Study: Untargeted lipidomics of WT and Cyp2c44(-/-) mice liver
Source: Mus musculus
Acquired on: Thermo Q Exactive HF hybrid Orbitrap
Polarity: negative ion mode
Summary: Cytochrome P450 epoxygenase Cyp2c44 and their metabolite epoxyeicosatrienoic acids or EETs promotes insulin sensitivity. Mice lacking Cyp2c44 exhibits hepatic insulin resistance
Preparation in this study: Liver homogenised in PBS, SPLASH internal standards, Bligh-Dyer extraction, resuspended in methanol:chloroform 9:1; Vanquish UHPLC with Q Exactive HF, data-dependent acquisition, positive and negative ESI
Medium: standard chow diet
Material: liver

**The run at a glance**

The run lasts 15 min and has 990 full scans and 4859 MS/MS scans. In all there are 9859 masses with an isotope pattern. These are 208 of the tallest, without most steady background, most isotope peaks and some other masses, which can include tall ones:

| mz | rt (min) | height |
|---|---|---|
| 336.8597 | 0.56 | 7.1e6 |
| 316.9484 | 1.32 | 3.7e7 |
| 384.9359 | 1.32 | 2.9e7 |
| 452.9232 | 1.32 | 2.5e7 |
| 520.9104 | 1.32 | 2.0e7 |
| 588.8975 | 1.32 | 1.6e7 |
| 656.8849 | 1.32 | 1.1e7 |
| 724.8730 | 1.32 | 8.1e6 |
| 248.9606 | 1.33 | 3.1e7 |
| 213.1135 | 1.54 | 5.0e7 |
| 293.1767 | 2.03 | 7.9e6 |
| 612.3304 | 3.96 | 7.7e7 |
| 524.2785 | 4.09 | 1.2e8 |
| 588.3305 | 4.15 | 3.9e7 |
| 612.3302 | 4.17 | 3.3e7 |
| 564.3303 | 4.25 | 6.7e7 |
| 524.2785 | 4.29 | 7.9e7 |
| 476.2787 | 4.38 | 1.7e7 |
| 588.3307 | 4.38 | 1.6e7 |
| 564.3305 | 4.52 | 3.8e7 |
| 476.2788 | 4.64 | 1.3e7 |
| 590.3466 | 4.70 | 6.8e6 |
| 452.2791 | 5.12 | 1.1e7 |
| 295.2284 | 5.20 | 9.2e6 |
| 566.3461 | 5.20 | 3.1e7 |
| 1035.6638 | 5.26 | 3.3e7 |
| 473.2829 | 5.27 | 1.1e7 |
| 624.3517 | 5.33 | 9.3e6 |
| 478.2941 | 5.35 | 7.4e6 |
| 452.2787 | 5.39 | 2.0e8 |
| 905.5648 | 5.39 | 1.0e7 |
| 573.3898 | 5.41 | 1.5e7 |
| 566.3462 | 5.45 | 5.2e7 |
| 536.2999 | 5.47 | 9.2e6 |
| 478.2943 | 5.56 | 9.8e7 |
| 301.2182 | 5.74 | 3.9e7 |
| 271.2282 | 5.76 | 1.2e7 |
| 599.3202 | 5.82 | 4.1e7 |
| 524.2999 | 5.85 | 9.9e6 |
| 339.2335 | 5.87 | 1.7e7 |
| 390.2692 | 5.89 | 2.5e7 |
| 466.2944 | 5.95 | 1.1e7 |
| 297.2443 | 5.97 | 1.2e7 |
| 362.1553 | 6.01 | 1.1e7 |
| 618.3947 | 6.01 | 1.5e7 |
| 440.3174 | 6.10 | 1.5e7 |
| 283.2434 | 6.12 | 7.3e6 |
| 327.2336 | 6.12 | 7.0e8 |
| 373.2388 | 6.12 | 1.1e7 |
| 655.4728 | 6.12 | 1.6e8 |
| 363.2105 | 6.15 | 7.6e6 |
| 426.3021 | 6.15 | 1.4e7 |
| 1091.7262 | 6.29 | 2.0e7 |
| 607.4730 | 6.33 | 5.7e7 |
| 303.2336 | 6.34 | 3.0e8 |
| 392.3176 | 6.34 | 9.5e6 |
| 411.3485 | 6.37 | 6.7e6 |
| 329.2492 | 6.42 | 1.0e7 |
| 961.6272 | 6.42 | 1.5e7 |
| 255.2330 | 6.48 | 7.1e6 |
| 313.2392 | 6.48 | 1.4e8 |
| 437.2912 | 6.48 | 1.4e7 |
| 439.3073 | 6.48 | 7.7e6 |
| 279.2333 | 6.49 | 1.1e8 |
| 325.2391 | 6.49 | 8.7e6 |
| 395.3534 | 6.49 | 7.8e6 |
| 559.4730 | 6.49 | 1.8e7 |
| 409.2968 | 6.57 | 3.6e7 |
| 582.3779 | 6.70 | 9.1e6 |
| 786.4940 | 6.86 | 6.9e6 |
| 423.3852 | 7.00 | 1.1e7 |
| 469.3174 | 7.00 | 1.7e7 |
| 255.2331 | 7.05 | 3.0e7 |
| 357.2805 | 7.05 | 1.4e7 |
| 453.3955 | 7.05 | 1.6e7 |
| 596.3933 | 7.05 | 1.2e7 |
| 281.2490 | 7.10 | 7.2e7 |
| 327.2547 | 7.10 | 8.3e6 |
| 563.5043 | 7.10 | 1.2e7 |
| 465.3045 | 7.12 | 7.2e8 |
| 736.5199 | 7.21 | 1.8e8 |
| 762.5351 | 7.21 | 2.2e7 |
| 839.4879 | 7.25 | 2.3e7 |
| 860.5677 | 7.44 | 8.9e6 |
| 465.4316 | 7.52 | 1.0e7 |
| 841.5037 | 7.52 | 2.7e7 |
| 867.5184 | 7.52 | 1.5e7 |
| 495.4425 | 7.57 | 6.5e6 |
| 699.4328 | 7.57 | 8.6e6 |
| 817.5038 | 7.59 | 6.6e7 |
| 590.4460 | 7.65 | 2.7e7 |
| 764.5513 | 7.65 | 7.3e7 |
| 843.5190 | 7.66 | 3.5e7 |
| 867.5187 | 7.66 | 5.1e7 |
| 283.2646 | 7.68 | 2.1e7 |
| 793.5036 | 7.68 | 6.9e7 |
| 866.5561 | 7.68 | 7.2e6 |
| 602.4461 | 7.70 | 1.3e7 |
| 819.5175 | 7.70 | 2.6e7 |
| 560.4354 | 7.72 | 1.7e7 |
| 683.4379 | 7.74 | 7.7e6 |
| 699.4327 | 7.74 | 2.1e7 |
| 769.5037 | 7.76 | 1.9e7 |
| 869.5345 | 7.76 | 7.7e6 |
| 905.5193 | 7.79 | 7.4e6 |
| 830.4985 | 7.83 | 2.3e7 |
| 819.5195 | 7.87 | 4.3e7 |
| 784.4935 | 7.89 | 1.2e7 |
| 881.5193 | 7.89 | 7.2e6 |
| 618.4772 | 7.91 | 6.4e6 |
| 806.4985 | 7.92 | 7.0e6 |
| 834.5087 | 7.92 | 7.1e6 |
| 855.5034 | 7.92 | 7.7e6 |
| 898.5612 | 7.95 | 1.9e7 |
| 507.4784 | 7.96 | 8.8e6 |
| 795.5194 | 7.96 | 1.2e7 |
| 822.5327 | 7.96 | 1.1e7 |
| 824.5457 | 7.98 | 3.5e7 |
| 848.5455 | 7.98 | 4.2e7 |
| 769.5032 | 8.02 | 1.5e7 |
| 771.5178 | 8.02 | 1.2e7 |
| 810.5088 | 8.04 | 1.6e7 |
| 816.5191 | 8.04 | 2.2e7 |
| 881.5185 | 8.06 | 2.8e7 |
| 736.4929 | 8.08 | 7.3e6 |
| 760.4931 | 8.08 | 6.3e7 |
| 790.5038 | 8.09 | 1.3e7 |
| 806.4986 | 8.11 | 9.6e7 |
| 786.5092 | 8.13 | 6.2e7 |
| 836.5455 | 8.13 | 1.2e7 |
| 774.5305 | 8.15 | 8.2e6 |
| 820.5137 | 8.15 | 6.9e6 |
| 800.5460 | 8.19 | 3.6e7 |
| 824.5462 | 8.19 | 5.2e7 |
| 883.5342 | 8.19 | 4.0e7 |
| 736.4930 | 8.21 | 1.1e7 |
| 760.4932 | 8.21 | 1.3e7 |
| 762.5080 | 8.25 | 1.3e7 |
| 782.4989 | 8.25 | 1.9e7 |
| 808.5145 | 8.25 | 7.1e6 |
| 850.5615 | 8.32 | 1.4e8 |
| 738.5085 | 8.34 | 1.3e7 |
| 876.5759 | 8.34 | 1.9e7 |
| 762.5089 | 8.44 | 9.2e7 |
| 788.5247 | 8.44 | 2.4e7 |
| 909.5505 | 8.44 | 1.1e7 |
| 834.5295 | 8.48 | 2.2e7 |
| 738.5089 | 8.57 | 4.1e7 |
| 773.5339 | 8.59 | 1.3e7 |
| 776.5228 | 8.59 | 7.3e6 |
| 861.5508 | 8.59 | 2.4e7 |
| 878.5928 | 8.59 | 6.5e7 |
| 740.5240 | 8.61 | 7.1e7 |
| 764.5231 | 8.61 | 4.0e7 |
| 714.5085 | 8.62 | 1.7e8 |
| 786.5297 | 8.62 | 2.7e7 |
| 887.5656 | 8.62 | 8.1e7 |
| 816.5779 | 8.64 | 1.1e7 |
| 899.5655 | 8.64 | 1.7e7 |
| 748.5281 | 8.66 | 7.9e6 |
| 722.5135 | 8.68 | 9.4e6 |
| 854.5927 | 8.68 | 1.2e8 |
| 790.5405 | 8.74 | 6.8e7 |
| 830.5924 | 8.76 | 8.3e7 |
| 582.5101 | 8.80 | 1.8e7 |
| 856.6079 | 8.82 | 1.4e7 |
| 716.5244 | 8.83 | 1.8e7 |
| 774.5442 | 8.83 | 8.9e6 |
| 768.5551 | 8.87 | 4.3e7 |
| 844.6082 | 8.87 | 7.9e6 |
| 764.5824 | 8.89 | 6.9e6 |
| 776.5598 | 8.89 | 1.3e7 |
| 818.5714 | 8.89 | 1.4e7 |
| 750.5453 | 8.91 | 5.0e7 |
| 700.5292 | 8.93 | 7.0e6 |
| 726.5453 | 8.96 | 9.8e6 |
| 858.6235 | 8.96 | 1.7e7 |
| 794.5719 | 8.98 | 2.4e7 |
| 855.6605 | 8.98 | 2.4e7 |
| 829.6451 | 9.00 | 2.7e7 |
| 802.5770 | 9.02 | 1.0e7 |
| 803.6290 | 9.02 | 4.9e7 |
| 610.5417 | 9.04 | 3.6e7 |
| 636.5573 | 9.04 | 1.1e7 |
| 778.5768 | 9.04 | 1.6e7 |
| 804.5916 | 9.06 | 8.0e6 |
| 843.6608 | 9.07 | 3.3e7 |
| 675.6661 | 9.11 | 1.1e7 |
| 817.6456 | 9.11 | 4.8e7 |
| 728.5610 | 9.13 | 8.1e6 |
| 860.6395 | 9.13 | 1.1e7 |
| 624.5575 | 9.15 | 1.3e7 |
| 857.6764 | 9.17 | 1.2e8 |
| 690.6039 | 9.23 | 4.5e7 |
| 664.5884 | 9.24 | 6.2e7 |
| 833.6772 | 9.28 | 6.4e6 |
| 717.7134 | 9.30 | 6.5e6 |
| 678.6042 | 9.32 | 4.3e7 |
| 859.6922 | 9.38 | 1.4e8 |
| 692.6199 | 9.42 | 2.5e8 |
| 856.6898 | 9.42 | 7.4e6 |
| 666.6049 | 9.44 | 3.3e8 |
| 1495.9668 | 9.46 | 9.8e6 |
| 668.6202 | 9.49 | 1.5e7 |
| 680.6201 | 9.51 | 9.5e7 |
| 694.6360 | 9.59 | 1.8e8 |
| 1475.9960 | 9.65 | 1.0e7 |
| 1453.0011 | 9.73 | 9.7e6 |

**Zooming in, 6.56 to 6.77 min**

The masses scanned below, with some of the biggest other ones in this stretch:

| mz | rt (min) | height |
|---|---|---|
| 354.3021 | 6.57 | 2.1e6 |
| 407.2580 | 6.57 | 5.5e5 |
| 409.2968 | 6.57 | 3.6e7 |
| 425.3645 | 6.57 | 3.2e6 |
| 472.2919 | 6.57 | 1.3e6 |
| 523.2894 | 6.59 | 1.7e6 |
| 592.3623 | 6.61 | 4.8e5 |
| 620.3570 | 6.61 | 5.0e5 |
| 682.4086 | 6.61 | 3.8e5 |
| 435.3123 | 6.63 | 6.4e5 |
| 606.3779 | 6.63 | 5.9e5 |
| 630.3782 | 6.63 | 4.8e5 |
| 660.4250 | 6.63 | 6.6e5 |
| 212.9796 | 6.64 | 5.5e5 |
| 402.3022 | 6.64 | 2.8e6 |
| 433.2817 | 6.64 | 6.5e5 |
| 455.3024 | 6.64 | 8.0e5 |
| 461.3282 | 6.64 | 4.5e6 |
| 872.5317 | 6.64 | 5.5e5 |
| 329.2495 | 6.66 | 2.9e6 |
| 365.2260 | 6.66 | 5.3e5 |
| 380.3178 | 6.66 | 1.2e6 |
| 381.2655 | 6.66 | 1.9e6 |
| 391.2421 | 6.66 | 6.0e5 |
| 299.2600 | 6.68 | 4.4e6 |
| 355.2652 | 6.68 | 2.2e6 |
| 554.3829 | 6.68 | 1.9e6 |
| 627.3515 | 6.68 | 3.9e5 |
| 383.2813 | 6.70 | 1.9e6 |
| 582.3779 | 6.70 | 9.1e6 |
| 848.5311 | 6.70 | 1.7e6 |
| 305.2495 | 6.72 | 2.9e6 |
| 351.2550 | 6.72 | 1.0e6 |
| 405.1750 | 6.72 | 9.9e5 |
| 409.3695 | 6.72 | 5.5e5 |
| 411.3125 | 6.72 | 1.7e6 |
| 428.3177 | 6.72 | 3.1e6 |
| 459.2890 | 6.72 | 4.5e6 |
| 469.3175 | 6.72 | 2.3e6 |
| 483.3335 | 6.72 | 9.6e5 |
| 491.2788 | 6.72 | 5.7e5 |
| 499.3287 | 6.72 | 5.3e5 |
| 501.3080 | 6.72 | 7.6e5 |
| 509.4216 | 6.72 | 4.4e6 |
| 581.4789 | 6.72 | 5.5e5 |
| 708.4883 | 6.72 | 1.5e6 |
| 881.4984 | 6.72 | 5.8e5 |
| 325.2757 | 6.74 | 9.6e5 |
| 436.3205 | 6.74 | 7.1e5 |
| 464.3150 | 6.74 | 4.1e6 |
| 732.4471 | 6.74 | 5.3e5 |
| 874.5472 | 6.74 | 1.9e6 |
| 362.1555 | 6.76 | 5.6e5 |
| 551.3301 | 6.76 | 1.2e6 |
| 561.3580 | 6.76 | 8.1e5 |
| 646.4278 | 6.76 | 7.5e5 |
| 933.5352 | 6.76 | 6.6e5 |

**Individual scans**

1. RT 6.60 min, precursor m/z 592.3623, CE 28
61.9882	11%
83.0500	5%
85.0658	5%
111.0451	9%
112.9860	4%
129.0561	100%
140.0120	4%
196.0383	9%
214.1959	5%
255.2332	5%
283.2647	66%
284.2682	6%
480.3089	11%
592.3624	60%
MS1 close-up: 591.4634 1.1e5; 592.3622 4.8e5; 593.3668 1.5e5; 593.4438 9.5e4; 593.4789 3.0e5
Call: The ion is C29H55NO9P-. Confidence 0.99. Likely class: Glycerophospholipids.
Peak formulas, by exact mass: m/z 83.0500 C5H7O-; m/z 85.0658 C5H9O-; m/z 111.0451 C6H7O2-; m/z 129.0561 C6H9O3-; m/z 140.0120 C2H7NO4P-; m/z 196.0383 C5H11NO5P-; m/z 255.2332 C16H31O2-; m/z 283.2647 C18H35O2-; m/z 480.3089 C23H47NO7P-; m/z 592.3624 C29H55NO9P- precursor

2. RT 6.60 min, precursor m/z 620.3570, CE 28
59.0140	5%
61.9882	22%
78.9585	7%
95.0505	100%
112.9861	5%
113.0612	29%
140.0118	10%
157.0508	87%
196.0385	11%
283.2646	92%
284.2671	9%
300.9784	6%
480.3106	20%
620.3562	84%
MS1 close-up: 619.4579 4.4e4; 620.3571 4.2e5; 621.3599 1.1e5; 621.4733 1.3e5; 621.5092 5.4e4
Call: Formula candidates: C30H55NO10P-, score 0.87. Under C30H55NO10P-: peaks explained: 480.3106 C23H47NO7P-, 283.2646 C18H35O2-, 196.0385 C5H11NO5P-, 157.0508 C7H9O4-, 140.0118 C2H7NO4P-, 113.0612 C6H9O2-, 95.0505 C6H7O-, 78.9585 O3P-, 59.0140 C2H3O2-. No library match.

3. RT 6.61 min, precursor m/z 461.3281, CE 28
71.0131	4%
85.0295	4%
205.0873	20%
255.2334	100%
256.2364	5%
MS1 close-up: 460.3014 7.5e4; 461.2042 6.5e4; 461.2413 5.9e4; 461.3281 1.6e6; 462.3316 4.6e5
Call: C28H45O5-; most likely C28H46O5 as [M-H]-. No structure assigned. Confidence 0.89.
Peak formulas, by exact mass: m/z 71.0131 C3H3O2-; m/z 85.0295 C4H5O2-; m/z 205.0873 C12H13O3-; m/z 255.2334 C16H31O2-

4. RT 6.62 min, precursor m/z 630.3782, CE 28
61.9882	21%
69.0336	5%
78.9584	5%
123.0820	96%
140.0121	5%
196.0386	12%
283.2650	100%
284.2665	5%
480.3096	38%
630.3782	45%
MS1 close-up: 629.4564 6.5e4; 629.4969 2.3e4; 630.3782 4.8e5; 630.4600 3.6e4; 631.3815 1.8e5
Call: Level 4: C32H57NO9P-.
Peak formulas, by exact mass: m/z 78.9584 O3P-; m/z 123.0820 C8H11O-; m/z 140.0121 C2H7NO4P-; m/z 196.0386 C5H11NO5P-; m/z 283.2650 C18H35O2-; m/z 480.3096 C23H47NO7P-; m/z 630.3782 C32H57NO9P- precursor

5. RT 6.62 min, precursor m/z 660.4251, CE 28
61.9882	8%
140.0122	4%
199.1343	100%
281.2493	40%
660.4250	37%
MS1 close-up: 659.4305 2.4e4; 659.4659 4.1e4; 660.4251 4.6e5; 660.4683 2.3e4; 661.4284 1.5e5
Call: Best ion formula, uncertain: C34H63NO9P-.
Peak formulas, by exact mass: m/z 140.0122 C2H7NO4P-; m/z 199.1343 C11H19O3-; m/z 281.2493 C18H33O2-; m/z 660.4250 C34H63NO9P- precursor

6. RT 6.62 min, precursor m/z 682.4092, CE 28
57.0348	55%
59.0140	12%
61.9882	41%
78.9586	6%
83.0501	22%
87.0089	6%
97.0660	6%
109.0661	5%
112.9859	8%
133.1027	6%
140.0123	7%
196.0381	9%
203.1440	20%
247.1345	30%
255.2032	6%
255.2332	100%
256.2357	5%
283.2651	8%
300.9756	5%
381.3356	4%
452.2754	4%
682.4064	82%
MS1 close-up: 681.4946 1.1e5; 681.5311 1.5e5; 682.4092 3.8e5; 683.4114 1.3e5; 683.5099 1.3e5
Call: The ion is C34H62NNaO9P-. Confidence 0.92. Likely class: Glycerophospholipids. This ion alone may not settle the call.
Peak formulas, by exact mass: m/z 57.0348 C3H5O-; m/z 59.0140 C2H3O2-; m/z 78.9586 O3P-; m/z 83.0501 C5H7O-; m/z 87.0089 C3H3O3-; m/z 97.0660 C6H9O-; m/z 109.0661 C7H9O-; m/z 112.9859 C2H2NaO4-; m/z 133.1027 C10H13-; m/z 203.1440 C14H19O-; m/z 247.1345 C15H19O3-; m/z 255.2332 C16H31O2-; m/z 283.2651 C18H35O2-; m/z 381.3356 C22H46NaO3-; m/z 452.2754 C19H44NNaO7P-; m/z 682.4064 C34H62NNaO9P- precursor

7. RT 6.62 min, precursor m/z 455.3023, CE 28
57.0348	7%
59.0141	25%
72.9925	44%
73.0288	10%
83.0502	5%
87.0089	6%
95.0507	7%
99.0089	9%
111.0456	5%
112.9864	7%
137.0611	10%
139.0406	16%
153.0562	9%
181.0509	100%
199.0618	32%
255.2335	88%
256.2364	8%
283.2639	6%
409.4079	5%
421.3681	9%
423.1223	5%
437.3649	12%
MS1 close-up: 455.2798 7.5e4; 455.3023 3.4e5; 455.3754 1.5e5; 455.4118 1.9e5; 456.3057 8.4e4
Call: Best ion formula, uncertain: C25H43O7-. Confidence 0.63. The spectrum may be mixed.
Peak formulas, by exact mass: m/z 57.0348 C3H5O-; m/z 59.0141 C2H3O2-; m/z 72.9925 C2HO3-; m/z 73.0288 C3H5O2-; m/z 83.0502 C5H7O-; m/z 87.0089 C3H3O3-; m/z 95.0507 C6H7O-; m/z 99.0089 C4H3O3-; m/z 111.0456 C6H7O2-; m/z 137.0611 C8H9O2-; m/z 139.0406 C7H7O3-; m/z 153.0562 C8H9O3-; m/z 181.0509 C9H9O4-; m/z 199.0618 C9H11O5-; m/z 255.2335 C16H31O2-; m/z 283.2639 C18H35O2-

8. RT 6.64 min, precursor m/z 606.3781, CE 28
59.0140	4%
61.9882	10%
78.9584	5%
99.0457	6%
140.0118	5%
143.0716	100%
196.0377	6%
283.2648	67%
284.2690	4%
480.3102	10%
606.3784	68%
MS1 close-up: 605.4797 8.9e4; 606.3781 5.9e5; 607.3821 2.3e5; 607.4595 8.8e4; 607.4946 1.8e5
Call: The ion is C30H57NO9P-. Confidence 0.98. Likely class: Glycerophospholipids.
Peak formulas, by exact mass: m/z 59.0140 C2H3O2-; m/z 78.9584 O3P-; m/z 99.0457 C5H7O2-; m/z 140.0118 C2H7NO4P-; m/z 143.0716 C7H11O3-; m/z 196.0377 C5H11NO5P-; m/z 283.2648 C18H35O2-; m/z 480.3102 C23H47NO7P-; m/z 606.3784 C30H57NO9P- precursor

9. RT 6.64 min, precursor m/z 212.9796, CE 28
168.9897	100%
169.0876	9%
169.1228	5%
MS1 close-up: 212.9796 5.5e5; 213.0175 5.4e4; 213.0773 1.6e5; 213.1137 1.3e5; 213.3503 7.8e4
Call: [M-H]- of C4HF7O2; probably PFBA, O=C(O)C(F)(F)C(F)(F)C(F)(F)F or a near isomer. Confidence 0.85. Likely class: Alkyl halides.
Possible structures for C4HF7O2 [M-H]- (probability): 0.49 PFBA, O=C(O)C(F)(F)C(F)(F)C(F)(F)F; 0.51 none of these
Peak formulas, by exact mass: m/z 168.9897 C3F7-

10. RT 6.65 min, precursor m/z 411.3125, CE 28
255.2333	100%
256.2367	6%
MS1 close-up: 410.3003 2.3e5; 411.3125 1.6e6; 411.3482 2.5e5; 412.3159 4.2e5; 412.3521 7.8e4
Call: Formula candidates: C24H43O5-, score 0.74. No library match.

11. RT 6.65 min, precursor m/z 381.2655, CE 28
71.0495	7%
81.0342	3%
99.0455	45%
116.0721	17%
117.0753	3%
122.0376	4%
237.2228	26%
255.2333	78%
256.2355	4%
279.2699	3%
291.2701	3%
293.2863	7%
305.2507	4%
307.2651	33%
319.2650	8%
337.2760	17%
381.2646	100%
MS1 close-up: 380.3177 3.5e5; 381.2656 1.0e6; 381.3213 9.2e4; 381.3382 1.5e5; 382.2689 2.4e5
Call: C22H37O5-; most likely C22H38O5 as [M-H]-. No structure assigned. Confidence 0.90.
Peak formulas, by exact mass: m/z 71.0495 C4H7O-; m/z 81.0342 C5H5O-; m/z 99.0455 C5H7O2-; m/z 237.2228 C16H29O-; m/z 255.2333 C16H31O2-; m/z 279.2699 C19H35O-; m/z 291.2701 C20H35O-; m/z 293.2863 C20H37O-; m/z 307.2651 C20H35O2-; m/z 319.2650 C21H35O2-; m/z 337.2760 C21H37O3-; m/z 381.2646 C22H37O5- precursor

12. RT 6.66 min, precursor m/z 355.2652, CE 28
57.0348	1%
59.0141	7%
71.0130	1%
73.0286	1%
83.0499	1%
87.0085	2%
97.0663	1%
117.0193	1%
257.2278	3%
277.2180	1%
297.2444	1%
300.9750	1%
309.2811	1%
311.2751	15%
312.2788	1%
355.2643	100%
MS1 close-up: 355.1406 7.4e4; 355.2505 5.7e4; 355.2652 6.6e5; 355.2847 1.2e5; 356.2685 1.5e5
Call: A weak lead: FA 24:6, C24H36O2, [M-H]-. Confidence 0.60.
Peak formulas, by exact mass: m/z 57.0348 C3H5O-; m/z 59.0141 C2H3O2-; m/z 71.0130 C3H3O2-; m/z 73.0286 C3H5O2-; m/z 83.0499 C5H7O-; m/z 97.0663 C6H9O-; m/z 257.2278 C19H29-; m/z 277.2180 C18H29O2-; m/z 311.2751 C23H35-; m/z 355.2643 C24H35O2- precursor

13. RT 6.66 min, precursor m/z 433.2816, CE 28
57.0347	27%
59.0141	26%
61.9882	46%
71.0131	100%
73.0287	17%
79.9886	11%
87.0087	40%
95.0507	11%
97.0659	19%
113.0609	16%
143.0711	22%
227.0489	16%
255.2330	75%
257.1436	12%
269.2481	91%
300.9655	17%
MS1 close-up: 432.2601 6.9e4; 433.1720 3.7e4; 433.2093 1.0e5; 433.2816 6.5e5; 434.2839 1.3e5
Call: Fragments with one fitting formula: 113.0609 C6H9O2-, 97.0659 C6H9O-, 95.0507 C6H7O-, 87.0087 C3H3O3-, 59.0141 C2H3O2-, 57.0347 C3H5O-. Formula candidates: C23H37N4O4-, score 0.11. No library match.

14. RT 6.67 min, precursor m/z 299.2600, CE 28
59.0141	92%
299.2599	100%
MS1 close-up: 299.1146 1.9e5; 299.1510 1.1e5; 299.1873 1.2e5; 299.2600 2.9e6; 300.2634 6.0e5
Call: The ion is C18H35O3-. A better scan would help confirm this. Confidence 0.98.
Peak formulas, by exact mass: m/z 59.0141 C2H3O2-; m/z 299.2599 C18H35O3- precursor

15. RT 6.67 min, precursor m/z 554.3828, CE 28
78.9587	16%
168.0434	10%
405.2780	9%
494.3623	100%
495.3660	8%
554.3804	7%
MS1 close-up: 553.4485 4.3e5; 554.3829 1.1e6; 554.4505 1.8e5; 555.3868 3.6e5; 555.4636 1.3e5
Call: The ion is C27H57NO8P-. Confidence 0.98. Likely class: Glycerophospholipids.
Peak formulas, by exact mass: m/z 78.9587 O3P-; m/z 168.0434 C4H11NO4P-; m/z 405.2780 C21H42O5P-; m/z 494.3623 C25H53NO6P-; m/z 554.3804 C27H57NO8P- precursor

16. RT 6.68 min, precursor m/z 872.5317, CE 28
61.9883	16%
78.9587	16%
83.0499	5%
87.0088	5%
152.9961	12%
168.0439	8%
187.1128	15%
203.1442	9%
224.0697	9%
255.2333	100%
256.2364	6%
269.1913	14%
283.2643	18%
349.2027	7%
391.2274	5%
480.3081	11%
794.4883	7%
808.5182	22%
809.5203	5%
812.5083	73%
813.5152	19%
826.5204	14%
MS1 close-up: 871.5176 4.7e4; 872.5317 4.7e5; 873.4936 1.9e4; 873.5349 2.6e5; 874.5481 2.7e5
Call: Best ion formula, uncertain: C45H79NO13P-. Confidence 0.78.
Peak formulas, by exact mass: m/z 78.9587 O3P-; m/z 83.0499 C5H7O-; m/z 87.0088 C3H3O3-; m/z 152.9961 C3H6O5P-; m/z 168.0439 C4H11NO4P-; m/z 187.1128 C13H15O-; m/z 203.1442 C14H19O-; m/z 224.0697 C7H15NO5P-; m/z 255.2333 C16H31O2-; m/z 269.1913 C19H25O-; m/z 283.2643 C18H35O2-; m/z 349.2027 C20H29O5-; m/z 480.3081 C27H44O7-•; m/z 812.5083 C43H75NO11P-; m/z 813.5152 C43H76NO11P-•

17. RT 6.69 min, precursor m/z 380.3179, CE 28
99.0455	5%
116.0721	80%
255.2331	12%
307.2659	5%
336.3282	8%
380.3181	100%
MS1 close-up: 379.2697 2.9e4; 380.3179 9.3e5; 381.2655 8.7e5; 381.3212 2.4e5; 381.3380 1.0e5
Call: C23H42NO3-; most likely C23H43NO3 as [M-H]-. No structure assigned. Confidence 0.99.
Peak formulas, by exact mass: m/z 99.0455 C5H7O2-; m/z 116.0721 C5H10NO2-; m/z 255.2331 C16H31O2-; m/z 307.2659 C20H35O2-; m/z 336.3282 C22H42NO-; m/z 380.3181 C23H42NO3- precursor

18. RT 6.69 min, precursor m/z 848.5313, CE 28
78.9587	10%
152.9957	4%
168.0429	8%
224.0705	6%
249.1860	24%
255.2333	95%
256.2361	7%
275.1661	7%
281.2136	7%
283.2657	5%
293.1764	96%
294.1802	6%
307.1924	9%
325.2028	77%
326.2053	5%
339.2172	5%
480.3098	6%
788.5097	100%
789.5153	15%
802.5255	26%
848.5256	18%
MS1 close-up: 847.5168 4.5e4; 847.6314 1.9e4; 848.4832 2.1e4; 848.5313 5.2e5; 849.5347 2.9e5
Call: Best ion formula, uncertain: C43H79NO13P-. Confidence 0.77.
Peak formulas, by exact mass: m/z 78.9587 O3P-; m/z 152.9957 C3H6O5P-; m/z 168.0429 C4H11NO4P-; m/z 224.0705 C7H15NO5P-; m/z 249.1860 C16H25O2-; m/z 255.2333 C16H31O2-; m/z 275.1661 C17H23O3-; m/z 281.2136 C17H29O3-; m/z 283.2657 C18H35O2-; m/z 293.1764 C17H25O4-; m/z 307.1924 C18H27O4-; m/z 325.2028 C18H29O5-; m/z 339.2172 C19H31O5-; m/z 480.3098 C23H47NO7P-; m/z 788.5097 C41H75NO11P-; m/z 802.5255 C42H77NO11P-; m/z 848.5256 C43H79NO13P- precursor

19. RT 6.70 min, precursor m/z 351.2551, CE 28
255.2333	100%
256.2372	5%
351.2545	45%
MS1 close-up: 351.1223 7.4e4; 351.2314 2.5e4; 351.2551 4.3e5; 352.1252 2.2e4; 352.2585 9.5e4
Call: Best ion formula, uncertain: C21H35O4-. A better scan would help confirm this. Confidence 0.75.
Peak formulas, by exact mass: m/z 255.2333 C16H31O2-; m/z 351.2545 C21H35O4- precursor

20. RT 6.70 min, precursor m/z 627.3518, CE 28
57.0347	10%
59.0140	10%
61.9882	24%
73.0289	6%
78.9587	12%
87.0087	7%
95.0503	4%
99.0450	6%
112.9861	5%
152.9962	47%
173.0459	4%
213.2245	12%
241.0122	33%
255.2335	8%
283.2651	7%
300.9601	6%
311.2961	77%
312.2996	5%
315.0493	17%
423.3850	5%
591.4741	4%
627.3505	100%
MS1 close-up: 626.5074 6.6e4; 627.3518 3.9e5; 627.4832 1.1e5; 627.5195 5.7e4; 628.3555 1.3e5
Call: LPI 20:0, C29H57O12P, [M-H]-; lysophosphatidylinositol by its class-specific fragments.
Peak formulas, by exact mass: m/z 57.0347 C3H5O-; m/z 59.0140 C2H3O2-; m/z 73.0289 C3H5O2-; m/z 78.9587 O3P-; m/z 87.0087 C3H3O3-; m/z 95.0503 C6H7O-; m/z 99.0450 C5H7O2-; m/z 152.9962 C3H6O5P-; m/z 173.0459 C7H9O5-; m/z 241.0122 C6H10O8P-; m/z 255.2335 C16H31O2-; m/z 283.2651 C18H35O2-; m/z 311.2961 C20H39O2-; m/z 315.0493 C9H16O10P-; m/z 423.3850 C27H51O3-; m/z 627.3505 C29H56O12P- precursor

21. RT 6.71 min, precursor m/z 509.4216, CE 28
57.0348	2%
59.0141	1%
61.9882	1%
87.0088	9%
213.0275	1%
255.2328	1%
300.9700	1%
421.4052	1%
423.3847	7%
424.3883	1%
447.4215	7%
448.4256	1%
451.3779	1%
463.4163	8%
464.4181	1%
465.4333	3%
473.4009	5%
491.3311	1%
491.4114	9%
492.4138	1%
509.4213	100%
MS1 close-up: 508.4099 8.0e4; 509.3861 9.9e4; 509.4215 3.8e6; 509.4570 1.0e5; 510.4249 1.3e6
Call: The ion is C31H57O5-. Confidence 0.99.
Peak formulas, by exact mass: m/z 57.0348 C3H5O-; m/z 59.0141 C2H3O2-; m/z 87.0088 C3H3O3-; m/z 255.2328 C16H31O2-; m/z 421.4052 C28H53O2-; m/z 423.3847 C27H51O3-; m/z 447.4215 C30H55O2-; m/z 463.4163 C30H55O3-; m/z 465.4333 C30H57O3-; m/z 473.4009 C31H53O3-; m/z 491.4114 C31H55O4-; m/z 509.4213 C31H57O5- precursor

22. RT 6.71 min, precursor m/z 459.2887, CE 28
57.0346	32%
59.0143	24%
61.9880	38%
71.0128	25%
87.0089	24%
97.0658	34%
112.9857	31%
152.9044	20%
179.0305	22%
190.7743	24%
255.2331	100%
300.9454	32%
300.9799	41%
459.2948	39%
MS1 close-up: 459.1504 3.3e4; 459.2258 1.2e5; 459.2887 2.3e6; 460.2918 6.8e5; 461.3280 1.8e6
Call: Best ion formula, uncertain: C25H44ClO5-. This ion alone may not settle the call.

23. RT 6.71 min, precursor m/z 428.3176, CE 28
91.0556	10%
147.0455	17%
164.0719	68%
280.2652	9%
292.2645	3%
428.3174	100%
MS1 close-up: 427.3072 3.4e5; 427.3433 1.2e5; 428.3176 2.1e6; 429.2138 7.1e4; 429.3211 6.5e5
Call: A weak lead: FA 18:1 amide of phenylalanine, C27H43NO3, [M-H]-. Confidence 0.64.
Peak formulas, by exact mass: m/z 91.0556 C7H7-; m/z 147.0455 C9H7O2-; m/z 164.0719 C9H10NO2-; m/z 280.2652 C18H34NO-; m/z 292.2645 C19H34NO-; m/z 428.3174 C27H42NO3- precursor

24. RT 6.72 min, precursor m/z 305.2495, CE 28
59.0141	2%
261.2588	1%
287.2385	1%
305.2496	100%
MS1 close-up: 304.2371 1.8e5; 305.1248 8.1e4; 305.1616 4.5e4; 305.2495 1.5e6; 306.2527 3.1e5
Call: C20H33O2-; most likely C20H34O2 as [M-H]-. No structure assigned. Confidence 0.99. Likely class: Fatty Acyls.
Peak formulas, by exact mass: m/z 59.0141 C2H3O2-; m/z 261.2588 C19H33-; m/z 287.2385 C20H31O-; m/z 305.2496 C20H33O2- precursor

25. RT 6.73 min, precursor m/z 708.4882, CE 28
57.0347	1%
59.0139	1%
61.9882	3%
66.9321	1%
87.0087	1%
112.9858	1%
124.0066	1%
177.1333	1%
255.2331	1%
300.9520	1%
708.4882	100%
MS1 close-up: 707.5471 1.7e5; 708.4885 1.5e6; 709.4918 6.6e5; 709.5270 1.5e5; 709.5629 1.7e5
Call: Fragments with one fitting formula: 87.0087 C3H3O3-, 59.0139 C2H3O2-, 57.0347 C3H5O-. No formula scored well. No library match.

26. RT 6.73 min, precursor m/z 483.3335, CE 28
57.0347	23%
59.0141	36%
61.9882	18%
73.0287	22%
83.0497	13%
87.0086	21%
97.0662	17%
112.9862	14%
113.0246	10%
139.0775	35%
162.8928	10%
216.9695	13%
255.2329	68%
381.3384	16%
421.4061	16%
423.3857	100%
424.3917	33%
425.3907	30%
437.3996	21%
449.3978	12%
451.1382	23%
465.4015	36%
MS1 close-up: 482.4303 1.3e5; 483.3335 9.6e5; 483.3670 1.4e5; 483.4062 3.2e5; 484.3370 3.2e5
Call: Best ion formula, uncertain: C27H47O7-. This ion alone may not settle the call.

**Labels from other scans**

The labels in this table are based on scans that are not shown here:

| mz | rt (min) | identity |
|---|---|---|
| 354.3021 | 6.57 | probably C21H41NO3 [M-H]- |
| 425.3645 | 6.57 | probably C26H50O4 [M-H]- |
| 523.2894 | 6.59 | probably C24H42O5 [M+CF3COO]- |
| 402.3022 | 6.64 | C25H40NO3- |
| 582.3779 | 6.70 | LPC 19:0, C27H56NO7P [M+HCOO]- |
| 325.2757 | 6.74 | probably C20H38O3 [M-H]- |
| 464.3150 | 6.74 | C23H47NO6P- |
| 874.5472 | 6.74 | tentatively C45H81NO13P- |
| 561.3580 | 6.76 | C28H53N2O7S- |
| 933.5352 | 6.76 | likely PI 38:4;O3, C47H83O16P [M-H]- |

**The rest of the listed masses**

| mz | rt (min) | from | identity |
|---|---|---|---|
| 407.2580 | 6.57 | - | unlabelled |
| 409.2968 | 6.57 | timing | probably [M-H]- of the molecule that gives 523.2894 (C24H42O5) |
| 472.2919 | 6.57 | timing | probably [M+NO3]- of the molecule that gives 523.2894 (C24H42O5) |
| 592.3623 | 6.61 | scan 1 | C29H55NO9P- |
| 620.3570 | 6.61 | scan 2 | unlabelled |
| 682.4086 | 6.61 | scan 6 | probably C34H62NNaO9P- |
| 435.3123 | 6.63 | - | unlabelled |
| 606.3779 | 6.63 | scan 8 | C30H57NO9P- |
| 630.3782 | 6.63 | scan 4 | C32H57NO9P- |
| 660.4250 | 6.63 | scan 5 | tentatively C34H63NO9P- |
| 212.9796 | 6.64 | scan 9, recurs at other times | likely PFBA or an isomer, C4HF7O2 [M-H]-, usually a lab contaminant (perhaps background, or a peak's tail) |
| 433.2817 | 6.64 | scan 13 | unlabelled |
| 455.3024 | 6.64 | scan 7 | tentatively C25H43O7- (the spectrum may be mixed) |
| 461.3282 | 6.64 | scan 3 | probably C28H46O5 [M-H]- |
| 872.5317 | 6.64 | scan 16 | tentatively C45H79NO13P- |
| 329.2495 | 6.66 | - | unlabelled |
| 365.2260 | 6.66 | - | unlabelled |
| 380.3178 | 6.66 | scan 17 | probably C23H43NO3 [M-H]- |
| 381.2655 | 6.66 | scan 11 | probably C22H38O5 [M-H]- |
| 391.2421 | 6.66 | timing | probably [M+Cl]- of the molecule that gives 355.2652 (tentatively FA 24:6) |
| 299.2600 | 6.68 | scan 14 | probably C18H35O3- |
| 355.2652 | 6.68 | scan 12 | tentatively FA 24:6, C24H36O2 [M-H]- |
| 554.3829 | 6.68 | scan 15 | C27H57NO8P- |
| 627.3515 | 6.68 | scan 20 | LPI 20:0, C29H57O12P [M-H]- |
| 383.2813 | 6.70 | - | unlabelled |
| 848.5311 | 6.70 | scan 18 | tentatively C43H79NO13P- |
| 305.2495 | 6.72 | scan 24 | probably C20H34O2 [M-H]- |
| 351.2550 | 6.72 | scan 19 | tentatively C21H35O4- |
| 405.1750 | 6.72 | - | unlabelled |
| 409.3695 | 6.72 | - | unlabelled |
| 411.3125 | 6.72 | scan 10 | unlabelled |
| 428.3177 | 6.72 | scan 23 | tentatively FA 18:1 amide of phenylalanine, C27H43NO3 [M-H]- |
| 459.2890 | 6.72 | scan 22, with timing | probably [M+Cl]- of the molecule that gives 483.3335 (tentatively C25H44O5) |
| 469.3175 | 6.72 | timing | probably [M+HCOO]- of the molecule that gives 483.3335 (tentatively C25H44O5) |
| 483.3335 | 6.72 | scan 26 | tentatively C27H47O7-, which with 469.3175 and 459.2890 fits [M+CH3COO]- of C25H44O5 |
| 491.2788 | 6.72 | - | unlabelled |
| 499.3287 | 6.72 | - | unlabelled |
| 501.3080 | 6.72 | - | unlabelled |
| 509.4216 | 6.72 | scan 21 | C31H57O5- |
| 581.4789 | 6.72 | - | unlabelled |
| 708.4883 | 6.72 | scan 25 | unlabelled |
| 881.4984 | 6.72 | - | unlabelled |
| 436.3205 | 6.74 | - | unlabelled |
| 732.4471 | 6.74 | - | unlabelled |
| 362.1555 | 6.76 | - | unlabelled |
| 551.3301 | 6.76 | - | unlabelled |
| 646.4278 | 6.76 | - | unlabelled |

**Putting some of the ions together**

- At 6.59 min, 3 masses probably come from one molecule, C24H42O5: 523.2894 [M+CF3COO]-, 409.2968 [M-H]- and 472.2919 [M+NO3]-.
- At 6.68 min, 2 masses probably come from one molecule, tentatively FA 24:6 (C24H36O2): 355.2652 [M-H]- and 391.2421 [M+Cl]-.
- At 6.72 min, 3 masses probably come from one molecule, C25H44O5: 483.3335 [M+CH3COO]-, 469.3175 [M+HCOO]- and 459.2890 [M+Cl]-.